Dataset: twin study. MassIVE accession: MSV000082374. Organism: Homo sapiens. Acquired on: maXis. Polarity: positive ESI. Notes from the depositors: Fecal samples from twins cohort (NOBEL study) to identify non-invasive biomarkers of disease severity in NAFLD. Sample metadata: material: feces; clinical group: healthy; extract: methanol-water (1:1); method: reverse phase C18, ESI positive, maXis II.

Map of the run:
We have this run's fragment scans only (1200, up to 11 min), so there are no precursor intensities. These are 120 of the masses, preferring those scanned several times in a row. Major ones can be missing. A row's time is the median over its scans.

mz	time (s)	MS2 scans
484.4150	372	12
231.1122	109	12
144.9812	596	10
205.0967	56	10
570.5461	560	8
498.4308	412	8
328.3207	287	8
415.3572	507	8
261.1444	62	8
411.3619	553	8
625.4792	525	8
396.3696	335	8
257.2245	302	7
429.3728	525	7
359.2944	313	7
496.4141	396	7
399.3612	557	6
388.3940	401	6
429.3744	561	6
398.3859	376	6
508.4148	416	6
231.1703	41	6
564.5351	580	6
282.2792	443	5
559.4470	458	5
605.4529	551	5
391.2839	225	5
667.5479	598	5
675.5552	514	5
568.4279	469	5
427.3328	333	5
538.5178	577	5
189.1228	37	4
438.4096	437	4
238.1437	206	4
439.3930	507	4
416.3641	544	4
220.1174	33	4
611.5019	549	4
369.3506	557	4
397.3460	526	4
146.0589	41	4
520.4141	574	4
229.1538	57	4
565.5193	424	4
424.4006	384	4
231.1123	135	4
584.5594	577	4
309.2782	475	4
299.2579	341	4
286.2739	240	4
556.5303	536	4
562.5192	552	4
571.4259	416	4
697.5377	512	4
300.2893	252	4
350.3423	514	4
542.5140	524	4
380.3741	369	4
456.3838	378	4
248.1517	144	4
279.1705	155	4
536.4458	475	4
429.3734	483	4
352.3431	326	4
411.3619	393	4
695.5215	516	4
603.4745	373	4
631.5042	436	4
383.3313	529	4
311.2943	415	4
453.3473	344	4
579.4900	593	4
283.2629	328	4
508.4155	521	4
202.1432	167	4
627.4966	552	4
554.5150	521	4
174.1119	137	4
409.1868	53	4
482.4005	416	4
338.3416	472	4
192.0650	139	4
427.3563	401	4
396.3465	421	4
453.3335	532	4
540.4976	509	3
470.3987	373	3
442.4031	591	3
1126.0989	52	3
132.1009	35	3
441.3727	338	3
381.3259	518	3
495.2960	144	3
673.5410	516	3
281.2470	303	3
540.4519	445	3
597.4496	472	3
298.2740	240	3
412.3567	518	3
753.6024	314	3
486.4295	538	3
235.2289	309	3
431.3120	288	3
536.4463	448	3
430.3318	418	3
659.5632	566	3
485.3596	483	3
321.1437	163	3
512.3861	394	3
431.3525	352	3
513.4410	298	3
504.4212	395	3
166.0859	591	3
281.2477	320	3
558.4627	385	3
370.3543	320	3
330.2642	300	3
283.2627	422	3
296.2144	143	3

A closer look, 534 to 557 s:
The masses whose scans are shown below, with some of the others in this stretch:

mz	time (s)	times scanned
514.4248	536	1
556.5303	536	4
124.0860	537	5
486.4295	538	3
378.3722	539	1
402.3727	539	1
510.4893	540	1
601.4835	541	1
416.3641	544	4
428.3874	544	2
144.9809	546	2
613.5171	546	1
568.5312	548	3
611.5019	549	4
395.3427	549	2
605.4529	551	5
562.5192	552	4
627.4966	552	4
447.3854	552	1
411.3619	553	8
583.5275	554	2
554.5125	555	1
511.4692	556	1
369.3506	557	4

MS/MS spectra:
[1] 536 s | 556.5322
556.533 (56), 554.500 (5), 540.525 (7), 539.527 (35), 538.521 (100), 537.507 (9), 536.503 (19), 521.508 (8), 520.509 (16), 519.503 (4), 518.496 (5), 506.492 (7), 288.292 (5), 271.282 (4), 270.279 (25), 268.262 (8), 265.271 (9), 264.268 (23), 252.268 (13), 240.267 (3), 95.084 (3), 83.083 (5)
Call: Losses from the precursor: H2O to 538.521, 2 H2O to 520.509. Formula: undetermined. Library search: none.

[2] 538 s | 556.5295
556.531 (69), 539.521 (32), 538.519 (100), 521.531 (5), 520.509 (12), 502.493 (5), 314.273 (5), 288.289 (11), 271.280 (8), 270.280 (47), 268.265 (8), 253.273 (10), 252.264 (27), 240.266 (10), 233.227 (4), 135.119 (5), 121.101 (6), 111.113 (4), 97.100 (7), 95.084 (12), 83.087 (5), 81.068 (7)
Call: By mass alone: 97.100 C7H13+, 95.084 C7H11+. Formula: undetermined. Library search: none.

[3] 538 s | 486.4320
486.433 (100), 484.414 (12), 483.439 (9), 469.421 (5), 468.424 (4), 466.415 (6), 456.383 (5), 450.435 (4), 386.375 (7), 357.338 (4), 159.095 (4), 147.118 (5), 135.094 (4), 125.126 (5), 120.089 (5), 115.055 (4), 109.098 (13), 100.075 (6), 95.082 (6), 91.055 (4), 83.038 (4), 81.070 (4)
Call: By mass alone: 81.070 C6H9+. Formula: undetermined. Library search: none.

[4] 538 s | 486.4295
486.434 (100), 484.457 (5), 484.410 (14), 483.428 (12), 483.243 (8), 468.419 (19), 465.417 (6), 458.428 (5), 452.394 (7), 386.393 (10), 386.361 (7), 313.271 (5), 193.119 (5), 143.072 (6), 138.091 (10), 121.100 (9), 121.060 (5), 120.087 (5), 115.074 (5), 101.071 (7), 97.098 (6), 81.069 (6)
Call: By mass alone: 138.091 C8H12NO+, 121.100 C9H13+, 81.069 C6H9+. Formula: undetermined. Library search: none.

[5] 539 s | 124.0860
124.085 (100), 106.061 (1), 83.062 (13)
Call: Ion formula C6H10N3+; adduct and structure open. This scan alone may not settle the call.

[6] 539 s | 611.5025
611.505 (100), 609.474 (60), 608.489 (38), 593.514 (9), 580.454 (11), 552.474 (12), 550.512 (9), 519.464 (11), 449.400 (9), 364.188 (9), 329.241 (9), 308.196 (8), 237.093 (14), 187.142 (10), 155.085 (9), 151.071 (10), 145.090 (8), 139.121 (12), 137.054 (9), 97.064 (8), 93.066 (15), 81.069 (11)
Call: By mass alone: 155.085 C12H11+, 139.121 C8H15N2+, 81.069 C6H9+. Formula: undetermined. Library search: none.

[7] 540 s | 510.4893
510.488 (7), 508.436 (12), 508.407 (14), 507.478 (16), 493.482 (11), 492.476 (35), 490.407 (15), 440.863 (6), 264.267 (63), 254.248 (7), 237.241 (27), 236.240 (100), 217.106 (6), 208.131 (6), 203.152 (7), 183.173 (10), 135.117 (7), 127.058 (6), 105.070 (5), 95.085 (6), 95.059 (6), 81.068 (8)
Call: Tentative composition C32H64NO3+.

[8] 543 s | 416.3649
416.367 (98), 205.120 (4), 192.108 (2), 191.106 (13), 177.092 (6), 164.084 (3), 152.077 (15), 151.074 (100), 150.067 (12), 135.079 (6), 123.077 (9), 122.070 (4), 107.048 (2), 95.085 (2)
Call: Tentative formulas, best first: C24H51NO2P+ 0.14. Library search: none.

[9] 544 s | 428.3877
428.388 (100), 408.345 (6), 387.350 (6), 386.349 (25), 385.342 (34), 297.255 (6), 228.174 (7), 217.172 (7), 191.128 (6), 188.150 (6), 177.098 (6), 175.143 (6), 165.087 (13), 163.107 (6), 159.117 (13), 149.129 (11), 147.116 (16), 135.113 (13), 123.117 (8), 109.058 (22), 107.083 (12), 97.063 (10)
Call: Tentative composition C29H50NO+. Another ion of the same compound would help confirm this.

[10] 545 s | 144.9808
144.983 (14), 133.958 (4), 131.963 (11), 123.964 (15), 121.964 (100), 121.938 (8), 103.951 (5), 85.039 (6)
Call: Reads as inorganic or metal-containing ion. Estimated probability 0.80.

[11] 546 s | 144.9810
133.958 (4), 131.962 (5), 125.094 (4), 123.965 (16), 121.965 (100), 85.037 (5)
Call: Reads as inorganic or metal-containing ion. Estimated probability 0.80.

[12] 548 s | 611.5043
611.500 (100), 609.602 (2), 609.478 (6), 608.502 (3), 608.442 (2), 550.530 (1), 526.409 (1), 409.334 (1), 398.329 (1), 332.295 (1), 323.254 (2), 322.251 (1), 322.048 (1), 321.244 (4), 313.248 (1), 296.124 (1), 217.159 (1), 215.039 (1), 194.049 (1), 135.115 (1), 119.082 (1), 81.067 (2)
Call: By mass alone: 135.115 C10H15+. Formula: undetermined. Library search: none.

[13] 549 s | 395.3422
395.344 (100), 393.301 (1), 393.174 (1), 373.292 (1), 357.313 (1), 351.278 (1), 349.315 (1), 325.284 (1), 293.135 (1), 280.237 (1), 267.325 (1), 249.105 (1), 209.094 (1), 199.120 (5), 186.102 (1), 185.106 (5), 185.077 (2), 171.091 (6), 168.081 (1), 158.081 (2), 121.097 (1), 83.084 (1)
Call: By mass alone: 171.091 C11H11N2+, 83.084 C6H11+. Formula: undetermined. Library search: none.

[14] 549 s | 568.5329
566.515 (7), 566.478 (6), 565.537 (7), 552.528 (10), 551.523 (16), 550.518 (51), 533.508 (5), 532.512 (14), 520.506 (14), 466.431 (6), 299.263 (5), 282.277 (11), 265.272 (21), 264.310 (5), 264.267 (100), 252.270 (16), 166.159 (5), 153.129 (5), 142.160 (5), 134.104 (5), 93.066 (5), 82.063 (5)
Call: C35H70NO4+; most likely C35H69NO4 as [M+H]+. No structure assigned. Estimated probability 0.94.
Peak formulas, by exact mass:
550.518 C35H68NO3+ (H2O lost)
520.506 C34H66NO2+ (CH4O2 lost)
282.277 C18H36NO+
264.267 C18H34N+
166.159 C11H20N+

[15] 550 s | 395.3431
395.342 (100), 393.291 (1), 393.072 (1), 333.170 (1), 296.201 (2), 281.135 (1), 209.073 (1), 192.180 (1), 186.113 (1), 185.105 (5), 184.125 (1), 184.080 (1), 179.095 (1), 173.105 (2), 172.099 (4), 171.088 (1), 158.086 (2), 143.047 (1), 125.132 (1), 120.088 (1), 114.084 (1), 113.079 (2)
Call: By mass alone: 125.132 C9H17+. Formula: undetermined. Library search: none.

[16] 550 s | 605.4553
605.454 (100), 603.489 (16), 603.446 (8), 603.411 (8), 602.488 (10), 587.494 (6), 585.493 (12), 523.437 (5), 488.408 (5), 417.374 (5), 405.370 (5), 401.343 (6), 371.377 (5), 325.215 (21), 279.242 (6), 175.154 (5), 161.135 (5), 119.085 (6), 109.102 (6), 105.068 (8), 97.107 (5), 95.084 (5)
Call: Tentative composition C40H61O4+.

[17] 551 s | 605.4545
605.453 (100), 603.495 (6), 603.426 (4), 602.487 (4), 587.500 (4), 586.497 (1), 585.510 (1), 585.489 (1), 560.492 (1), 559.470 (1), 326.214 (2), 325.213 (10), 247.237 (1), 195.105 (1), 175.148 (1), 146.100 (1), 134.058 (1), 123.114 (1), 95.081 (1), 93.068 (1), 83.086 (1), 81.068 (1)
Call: Tentative composition C40H61O4+. This scan alone may not settle the call.

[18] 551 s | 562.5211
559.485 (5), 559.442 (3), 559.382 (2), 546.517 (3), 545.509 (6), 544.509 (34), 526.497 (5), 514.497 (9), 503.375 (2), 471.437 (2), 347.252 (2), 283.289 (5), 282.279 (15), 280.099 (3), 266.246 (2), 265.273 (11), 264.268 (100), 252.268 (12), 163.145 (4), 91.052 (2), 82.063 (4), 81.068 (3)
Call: Level 3: Cer 18:1;O2/18:2 | C36H67NO3 | [M+H]+.
Peak formulas, by exact mass:
526.497 C36H64NO+ (2 H2O lost)
514.497 C35H64NO+ (CH4O2 lost)
282.279 C18H36NO+
264.268 C18H34N+
252.268 C17H34N+

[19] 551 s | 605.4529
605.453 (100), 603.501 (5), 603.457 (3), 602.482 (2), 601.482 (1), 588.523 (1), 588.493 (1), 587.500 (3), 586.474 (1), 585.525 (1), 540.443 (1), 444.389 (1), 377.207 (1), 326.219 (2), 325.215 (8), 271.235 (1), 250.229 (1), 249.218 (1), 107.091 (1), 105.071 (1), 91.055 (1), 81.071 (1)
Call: Tentative composition C40H61O4+. This scan alone may not settle the call.

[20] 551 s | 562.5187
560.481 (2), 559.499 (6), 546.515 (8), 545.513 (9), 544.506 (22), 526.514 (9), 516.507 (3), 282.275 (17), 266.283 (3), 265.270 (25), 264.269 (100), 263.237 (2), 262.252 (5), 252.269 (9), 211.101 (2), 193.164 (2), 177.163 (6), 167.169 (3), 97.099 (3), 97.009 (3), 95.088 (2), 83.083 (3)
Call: Ion formula C36H68NO3+; adduct and structure open. This scan alone may not settle the call.

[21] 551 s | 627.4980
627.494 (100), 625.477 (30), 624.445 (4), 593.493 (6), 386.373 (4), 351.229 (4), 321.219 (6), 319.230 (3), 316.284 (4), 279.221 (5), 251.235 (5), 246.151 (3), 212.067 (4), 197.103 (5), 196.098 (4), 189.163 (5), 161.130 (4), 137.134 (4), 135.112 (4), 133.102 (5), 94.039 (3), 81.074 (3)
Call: Tentative composition C37H69N2NaO2P+. Another ion of the same compound would help confirm this.

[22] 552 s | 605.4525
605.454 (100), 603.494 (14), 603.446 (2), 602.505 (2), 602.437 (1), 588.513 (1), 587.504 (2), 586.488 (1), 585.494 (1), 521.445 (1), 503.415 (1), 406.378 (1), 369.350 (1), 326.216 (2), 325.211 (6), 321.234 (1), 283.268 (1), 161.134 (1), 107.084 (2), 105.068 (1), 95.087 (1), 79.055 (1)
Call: Tentative composition C40H61O4+. This scan alone may not settle the call.

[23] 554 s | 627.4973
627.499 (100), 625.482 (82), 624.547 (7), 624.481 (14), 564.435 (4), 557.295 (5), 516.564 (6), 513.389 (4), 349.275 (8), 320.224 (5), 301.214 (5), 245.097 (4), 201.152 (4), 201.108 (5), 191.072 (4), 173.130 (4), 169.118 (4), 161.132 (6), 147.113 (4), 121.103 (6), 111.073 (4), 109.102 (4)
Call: Tentative composition C37H69N2NaO2P+. Another ion of the same compound would help confirm this.

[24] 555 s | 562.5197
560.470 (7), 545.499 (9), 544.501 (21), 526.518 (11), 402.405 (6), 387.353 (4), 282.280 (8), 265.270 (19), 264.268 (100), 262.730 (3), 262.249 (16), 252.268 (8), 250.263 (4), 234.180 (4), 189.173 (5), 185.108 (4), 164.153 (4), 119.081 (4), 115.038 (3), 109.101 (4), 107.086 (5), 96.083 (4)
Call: Level 3: Cer 18:1;O2/18:2 | C36H67NO3 | [M+H]+.
Peak formulas, by exact mass:
402.405 C28H52N+ (C8H16O3 lost)
264.268 C18H34N+
252.268 C17H34N+

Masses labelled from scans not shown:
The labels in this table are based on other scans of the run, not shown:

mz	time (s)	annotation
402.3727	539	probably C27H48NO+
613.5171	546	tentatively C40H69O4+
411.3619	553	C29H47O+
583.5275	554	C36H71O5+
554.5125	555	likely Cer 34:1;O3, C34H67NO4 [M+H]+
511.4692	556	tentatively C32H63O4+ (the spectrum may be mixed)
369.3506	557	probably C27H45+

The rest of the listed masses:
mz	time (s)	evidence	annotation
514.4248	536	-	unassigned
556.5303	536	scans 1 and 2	unassigned
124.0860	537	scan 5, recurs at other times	probably C6H10N3+ (perhaps background, or a peak's tail)
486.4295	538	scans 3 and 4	unassigned
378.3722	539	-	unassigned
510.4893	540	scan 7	tentatively C32H64NO3+
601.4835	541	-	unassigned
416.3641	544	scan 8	unassigned
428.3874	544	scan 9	tentatively C29H50NO+
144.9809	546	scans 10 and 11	probably an inorganic or metal-containing ion
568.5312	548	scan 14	probably C35H69NO4 [M+H]+
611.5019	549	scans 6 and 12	unassigned
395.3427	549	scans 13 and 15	unassigned
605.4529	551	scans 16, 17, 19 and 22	tentatively C40H61O4+
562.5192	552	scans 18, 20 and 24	Cer 18:1;O2/18:2, C36H67NO3 [M+H]+
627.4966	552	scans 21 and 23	tentatively C37H69N2NaO2P+
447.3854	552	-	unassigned